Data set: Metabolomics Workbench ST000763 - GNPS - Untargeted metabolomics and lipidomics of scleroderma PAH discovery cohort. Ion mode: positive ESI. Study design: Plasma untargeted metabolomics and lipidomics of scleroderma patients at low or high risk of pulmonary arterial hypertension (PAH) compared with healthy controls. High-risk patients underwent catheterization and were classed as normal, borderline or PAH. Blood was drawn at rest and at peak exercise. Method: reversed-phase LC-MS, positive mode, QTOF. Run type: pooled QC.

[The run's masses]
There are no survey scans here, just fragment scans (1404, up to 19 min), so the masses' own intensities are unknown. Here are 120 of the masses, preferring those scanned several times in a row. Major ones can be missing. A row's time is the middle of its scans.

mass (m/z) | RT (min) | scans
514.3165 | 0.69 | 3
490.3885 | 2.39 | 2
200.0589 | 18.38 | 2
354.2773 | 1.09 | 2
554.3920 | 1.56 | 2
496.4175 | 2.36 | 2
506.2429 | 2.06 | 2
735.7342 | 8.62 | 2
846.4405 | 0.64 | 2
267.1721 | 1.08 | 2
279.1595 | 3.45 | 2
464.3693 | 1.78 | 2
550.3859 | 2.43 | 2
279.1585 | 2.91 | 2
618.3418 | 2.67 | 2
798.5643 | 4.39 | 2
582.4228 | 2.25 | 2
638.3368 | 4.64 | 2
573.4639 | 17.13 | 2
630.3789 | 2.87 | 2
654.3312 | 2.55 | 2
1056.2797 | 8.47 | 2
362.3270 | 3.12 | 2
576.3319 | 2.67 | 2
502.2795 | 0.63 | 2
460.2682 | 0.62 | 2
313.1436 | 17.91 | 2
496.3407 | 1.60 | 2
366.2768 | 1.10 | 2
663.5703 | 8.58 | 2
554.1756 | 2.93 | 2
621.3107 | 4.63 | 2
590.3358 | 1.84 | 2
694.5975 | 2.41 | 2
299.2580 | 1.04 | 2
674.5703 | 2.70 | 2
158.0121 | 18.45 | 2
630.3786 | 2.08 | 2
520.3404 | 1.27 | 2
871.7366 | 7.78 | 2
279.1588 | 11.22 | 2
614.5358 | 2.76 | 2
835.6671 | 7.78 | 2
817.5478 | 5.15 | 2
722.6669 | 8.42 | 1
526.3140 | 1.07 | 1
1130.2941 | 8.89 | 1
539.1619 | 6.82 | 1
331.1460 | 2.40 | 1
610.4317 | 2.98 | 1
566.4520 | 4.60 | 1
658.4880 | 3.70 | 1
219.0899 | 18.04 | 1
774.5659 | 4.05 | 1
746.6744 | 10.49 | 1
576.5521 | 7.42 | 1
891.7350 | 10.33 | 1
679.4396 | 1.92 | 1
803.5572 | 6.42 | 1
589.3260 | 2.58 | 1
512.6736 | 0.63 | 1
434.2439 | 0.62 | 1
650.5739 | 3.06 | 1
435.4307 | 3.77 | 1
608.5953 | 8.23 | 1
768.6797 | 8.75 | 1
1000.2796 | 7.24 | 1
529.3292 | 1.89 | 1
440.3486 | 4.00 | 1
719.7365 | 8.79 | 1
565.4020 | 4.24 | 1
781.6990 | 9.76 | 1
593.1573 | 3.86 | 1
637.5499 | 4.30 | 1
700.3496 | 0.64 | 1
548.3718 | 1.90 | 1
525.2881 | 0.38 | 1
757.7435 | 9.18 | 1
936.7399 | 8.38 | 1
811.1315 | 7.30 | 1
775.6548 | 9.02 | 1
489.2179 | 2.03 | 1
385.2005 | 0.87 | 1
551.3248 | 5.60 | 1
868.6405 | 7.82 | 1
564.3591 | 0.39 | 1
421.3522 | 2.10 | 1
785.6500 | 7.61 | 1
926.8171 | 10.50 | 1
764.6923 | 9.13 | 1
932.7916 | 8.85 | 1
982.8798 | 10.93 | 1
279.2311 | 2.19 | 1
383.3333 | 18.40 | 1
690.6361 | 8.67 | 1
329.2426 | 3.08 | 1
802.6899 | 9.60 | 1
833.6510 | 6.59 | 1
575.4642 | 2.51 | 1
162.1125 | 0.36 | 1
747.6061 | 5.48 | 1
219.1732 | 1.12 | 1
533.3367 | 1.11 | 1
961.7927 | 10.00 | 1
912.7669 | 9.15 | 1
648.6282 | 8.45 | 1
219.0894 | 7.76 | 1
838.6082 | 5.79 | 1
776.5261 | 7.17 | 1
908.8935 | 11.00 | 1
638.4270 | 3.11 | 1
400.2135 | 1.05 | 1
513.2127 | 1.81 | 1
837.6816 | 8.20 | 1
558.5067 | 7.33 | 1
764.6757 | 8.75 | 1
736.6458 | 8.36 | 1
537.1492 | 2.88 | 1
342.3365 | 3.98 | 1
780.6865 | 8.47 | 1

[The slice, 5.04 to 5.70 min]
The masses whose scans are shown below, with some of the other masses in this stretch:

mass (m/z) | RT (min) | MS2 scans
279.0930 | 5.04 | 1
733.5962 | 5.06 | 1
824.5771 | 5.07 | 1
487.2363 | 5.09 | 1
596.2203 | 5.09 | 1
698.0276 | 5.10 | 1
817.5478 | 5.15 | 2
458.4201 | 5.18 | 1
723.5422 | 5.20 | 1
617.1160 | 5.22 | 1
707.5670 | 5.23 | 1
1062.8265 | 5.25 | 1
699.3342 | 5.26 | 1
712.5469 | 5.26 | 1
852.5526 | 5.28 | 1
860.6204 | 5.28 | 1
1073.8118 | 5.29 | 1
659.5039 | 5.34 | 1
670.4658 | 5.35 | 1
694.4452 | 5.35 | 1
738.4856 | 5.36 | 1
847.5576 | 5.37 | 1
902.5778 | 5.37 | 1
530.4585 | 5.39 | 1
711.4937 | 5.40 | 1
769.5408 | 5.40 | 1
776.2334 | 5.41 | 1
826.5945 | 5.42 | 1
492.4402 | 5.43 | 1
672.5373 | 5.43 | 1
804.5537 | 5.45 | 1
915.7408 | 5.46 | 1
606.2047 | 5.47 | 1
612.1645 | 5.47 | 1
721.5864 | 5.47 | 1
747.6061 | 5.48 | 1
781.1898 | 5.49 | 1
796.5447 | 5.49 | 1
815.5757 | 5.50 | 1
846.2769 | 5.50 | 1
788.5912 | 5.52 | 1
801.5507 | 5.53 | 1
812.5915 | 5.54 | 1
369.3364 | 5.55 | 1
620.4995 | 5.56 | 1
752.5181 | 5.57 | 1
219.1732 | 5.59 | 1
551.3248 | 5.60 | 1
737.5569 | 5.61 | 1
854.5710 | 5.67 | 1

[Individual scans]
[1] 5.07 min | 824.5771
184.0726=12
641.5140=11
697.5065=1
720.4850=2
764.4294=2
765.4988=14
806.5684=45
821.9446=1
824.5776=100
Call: Probably PC 38:5;O, C46H82NO9P, as [M+H]+.
Peaks: 824.5776: C46H83NO9P+ precursor; 806.5684: C46H81NO8P+ loss of H2O; 184.0726: C5H15NO4P+

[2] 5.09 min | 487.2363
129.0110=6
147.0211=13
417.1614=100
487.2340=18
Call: C24H41O6P2+; most likely C24H40O6P2 as [M+H]+. No structure assigned.
Candidates for C24H40O6P2 [M+H]+, with the chance of each: CC(C)(C)COP1OCC2(CO1)COP(Oc1ccc(C(C)(C)C)cc1C(C)(C)C)OC2 (in silico) 0.20; none of these 0.80
Peaks: 487.2340: C24H41O6P2+ precursor; 417.1614: C19H31O6P2+ loss of C5H10; 147.0211: C5H8O3P+

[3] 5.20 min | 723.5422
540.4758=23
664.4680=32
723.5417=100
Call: Tentatively the lipid SM 34:2;O2 (C39H77N2O6P, [M+Na]+).
Peaks: 723.5417: C39H77N2NaO6P+ precursor; 664.4680: C36H68NNaO6P+ loss of C3H9N

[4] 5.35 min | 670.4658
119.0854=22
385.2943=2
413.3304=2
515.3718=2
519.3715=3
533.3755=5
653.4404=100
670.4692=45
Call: C40H64NO7+; most likely C40H60O7 as [M+NH4]+. No structure assigned.
Peaks: 670.4692: C40H64NO7+ precursor; 653.4404: C40H61O7+ loss of NH3; 119.0854: C9H11+

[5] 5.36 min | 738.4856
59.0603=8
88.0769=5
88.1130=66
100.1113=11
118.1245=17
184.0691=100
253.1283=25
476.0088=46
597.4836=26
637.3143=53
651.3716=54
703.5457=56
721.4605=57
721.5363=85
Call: Mass differences fit NH3 to 721.4605. By mass alone: 88.1130 C5H14N+, 59.0603 C2H7N2+. Formula: undetermined. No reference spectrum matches.

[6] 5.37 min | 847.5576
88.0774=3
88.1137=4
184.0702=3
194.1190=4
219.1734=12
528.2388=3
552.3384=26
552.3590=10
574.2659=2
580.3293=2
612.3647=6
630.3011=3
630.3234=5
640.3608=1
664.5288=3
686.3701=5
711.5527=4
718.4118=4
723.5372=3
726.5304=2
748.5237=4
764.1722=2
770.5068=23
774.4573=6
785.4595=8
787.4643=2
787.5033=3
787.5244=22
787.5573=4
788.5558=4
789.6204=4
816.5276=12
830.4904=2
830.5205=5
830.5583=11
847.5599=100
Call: Tentative composition C45H81N2NaO9P+. This ion alone may not settle the call.

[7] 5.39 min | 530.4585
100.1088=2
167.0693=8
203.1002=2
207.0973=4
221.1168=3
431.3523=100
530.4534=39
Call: The ion is C34H60NO3+.
Peaks: 530.4534: C34H60NO3+ precursor; 431.3523: C28H47O3+ loss of C6H13N

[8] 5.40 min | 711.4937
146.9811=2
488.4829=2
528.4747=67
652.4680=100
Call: Tentative composition C42H67N2O7+. This ion alone may not settle the call.
Peaks: 652.4680: C41H64O6+•

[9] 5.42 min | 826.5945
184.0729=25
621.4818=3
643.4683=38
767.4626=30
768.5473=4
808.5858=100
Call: Tentatively the lipid PC 38:4;O (C46H84NO9P, [M+H]+). A better scan would help confirm this.
Peaks: 808.5858: C46H83NO8P+ loss of H2O; 643.4683: C36H68O7P+ loss of C10H17NO2; 184.0729: C5H15NO4P+

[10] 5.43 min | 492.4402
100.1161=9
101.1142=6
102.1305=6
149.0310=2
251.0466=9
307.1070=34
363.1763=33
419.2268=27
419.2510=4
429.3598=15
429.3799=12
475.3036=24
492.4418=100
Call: Tentative composition C31H58NO3+. A better scan would help confirm this.

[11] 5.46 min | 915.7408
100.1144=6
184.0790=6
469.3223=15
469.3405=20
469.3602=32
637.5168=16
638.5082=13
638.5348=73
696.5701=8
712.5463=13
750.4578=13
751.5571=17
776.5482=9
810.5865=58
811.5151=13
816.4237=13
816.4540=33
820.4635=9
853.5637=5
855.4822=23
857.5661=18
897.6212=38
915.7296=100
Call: Tentative composition C58H100NaO6+. A better scan would help confirm this.

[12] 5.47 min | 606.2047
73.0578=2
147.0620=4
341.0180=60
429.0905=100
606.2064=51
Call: Reads as siloxane background ion.

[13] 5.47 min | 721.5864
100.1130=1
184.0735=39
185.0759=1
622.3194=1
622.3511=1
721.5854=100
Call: C39H82N2O7P+; most likely C39H81N2O7P as [M+H]+. No structure assigned.
Peaks: 721.5854: C39H82N2O7P+ precursor; 184.0735: C5H15NO4P+

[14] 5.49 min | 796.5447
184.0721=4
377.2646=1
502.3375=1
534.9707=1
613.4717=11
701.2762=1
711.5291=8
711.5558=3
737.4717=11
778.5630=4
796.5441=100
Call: Probably PC 34:2;O, C42H80NO9P, as [M+Na]+.
Peaks: 796.5441: C42H80NNaO9P+ precursor; 737.4717: C39H71NaO9P+ loss of C3H9N; 711.5291: C39H77NaO7P+ loss of C3H3NO2; 613.4717: C37H67NaO3P+ loss of C5H13NO6; 377.2646: C21H38NaO4+

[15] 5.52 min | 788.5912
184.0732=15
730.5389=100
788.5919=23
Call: Tentative composition C42H83N3O8P+.
Candidates for C42H82N3O8P [M+H]+, with the chance of each: CCCCCCCCCCCCCCCC(=O)OCC(COP(=O)([O-])OCC[N+](C)(C)C)OC(=O)CCCCCCCCCCCCC1(CCCC)N=N1 0.14; CCCCCCCCCCCCCCCCCC(=O)OCC(COP(=O)([O-])OCC[N+](C)(C)C)OC(=O)CCCCCCCCCCC1(CCCC)N=N1 0.05; CCCCCCCCCCCCCCCCCC(=O)OCC(COP(=O)([O-])OCC[N+](C)(C)C)OC(=O)CCCCC1(CCCCCCCCCC)N=N1 0.03; none of these 0.78
Peaks: 788.5919: C42H83N3O8P+ precursor; 730.5389: C40H77NO8P+ loss of C2H6N2; 184.0732: C5H15NO4P+

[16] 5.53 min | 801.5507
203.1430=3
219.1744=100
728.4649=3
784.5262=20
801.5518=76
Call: [M+NH4]+ of C48H69N3O6; best candidate, uncertain: Irganox 3114, CC(C)(C)c1cc(Cn2c(=O)n(Cc3cc(C(C)(C)C)c(O)c(C(C)(C)C)c3)c(=O)n(Cc3cc(C(C)(C)C)c(O)c(C(C)(C)C)c3)c2=O)cc(C(C)(C)C)c1O. Class: Benzene and substituted derivatives.
Candidates for C48H69N3O6 [M+NH4]+, with the chance of each: Irganox 3114, CC(C)(C)c1cc(Cn2c(=O)n(Cc3cc(C(C)(C)C)c(O)c(C(C)(C)C)c3)c(=O)n(Cc3cc(C(C)(C)C)c(O)c(C(C)(C)C)c3)c2=O)cc(C(C)(C)C)c1O 0.65; none of these 0.35
Peaks: 801.5518: C48H73N4O6+ precursor; 784.5262: C48H70N3O6+ loss of NH3; 219.1744: C15H23O+

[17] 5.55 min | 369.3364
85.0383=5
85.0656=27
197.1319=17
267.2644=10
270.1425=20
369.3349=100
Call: Tentative composition C23H45O3+.

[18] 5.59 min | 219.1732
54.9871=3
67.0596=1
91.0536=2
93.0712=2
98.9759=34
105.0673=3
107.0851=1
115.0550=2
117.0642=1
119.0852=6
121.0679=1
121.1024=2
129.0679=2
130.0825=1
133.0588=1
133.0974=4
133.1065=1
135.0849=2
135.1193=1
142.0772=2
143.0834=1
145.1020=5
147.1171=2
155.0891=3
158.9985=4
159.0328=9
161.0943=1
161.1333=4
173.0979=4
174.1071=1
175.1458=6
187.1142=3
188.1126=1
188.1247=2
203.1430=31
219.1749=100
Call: By mass alone: 161.1333 C12H17+, 147.1171 C11H15+, 145.1020 C11H13+, 119.0852 C9H11+, 91.0536 C7H7+. Formula: undetermined. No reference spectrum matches.

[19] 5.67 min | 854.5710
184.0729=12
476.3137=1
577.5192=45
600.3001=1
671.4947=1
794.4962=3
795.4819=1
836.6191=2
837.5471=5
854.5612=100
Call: The ion is best explained as C43H85NO13P+.
Peaks: 837.5471: C43H82O13P+ loss of NH3; 577.5192: C37H69O4+; 184.0729: C5H15NO4P+

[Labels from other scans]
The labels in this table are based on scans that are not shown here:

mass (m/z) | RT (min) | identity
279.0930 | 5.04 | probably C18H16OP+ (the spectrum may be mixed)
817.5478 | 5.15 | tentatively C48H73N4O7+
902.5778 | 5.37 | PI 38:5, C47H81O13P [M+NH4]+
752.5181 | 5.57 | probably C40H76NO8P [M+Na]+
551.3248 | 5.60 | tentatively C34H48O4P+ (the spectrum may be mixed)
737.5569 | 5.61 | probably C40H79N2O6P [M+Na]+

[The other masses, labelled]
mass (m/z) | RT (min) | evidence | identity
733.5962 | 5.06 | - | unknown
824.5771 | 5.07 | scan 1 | likely PC 38:5;O, C46H82NO9P [M+H]+
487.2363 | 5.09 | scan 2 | probably C24H40O6P2 [M+H]+
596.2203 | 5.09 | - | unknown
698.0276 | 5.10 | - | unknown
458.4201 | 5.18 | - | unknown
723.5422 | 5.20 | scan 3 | tentatively SM 34:2;O2, C39H77N2O6P [M+Na]+
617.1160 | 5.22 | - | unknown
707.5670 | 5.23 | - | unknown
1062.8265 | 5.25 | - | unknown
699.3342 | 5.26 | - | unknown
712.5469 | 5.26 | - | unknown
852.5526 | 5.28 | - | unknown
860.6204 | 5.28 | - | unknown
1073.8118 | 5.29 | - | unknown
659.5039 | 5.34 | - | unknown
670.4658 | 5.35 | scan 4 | probably C40H60O7 [M+NH4]+
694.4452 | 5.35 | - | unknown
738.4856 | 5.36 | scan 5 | unknown
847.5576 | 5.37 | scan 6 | tentatively C45H81N2NaO9P+
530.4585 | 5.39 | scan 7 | C34H60NO3+
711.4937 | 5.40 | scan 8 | tentatively C42H67N2O7+
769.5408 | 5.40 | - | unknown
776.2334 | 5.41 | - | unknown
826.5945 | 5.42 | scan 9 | tentatively PC 38:4;O, C46H84NO9P [M+H]+
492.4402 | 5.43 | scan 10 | tentatively C31H58NO3+
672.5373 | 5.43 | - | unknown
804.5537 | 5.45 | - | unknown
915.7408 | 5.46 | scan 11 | tentatively C58H100NaO6+
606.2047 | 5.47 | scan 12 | probably a siloxane background ion
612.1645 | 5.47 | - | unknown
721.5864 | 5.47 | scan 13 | probably C39H81N2O7P [M+H]+
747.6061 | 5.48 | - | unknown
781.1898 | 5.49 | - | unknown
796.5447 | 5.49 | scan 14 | likely PC 34:2;O, C42H80NO9P [M+Na]+
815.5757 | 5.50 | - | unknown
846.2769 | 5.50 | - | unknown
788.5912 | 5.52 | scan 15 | tentatively C42H83N3O8P+
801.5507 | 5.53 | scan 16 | tentatively Irganox 3114, C48H69N3O6 [M+NH4]+, usually a lab contaminant
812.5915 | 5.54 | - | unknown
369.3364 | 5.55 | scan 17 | tentatively C23H45O3+
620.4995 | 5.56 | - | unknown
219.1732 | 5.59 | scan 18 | unknown
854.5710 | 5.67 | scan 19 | C43H85NO13P+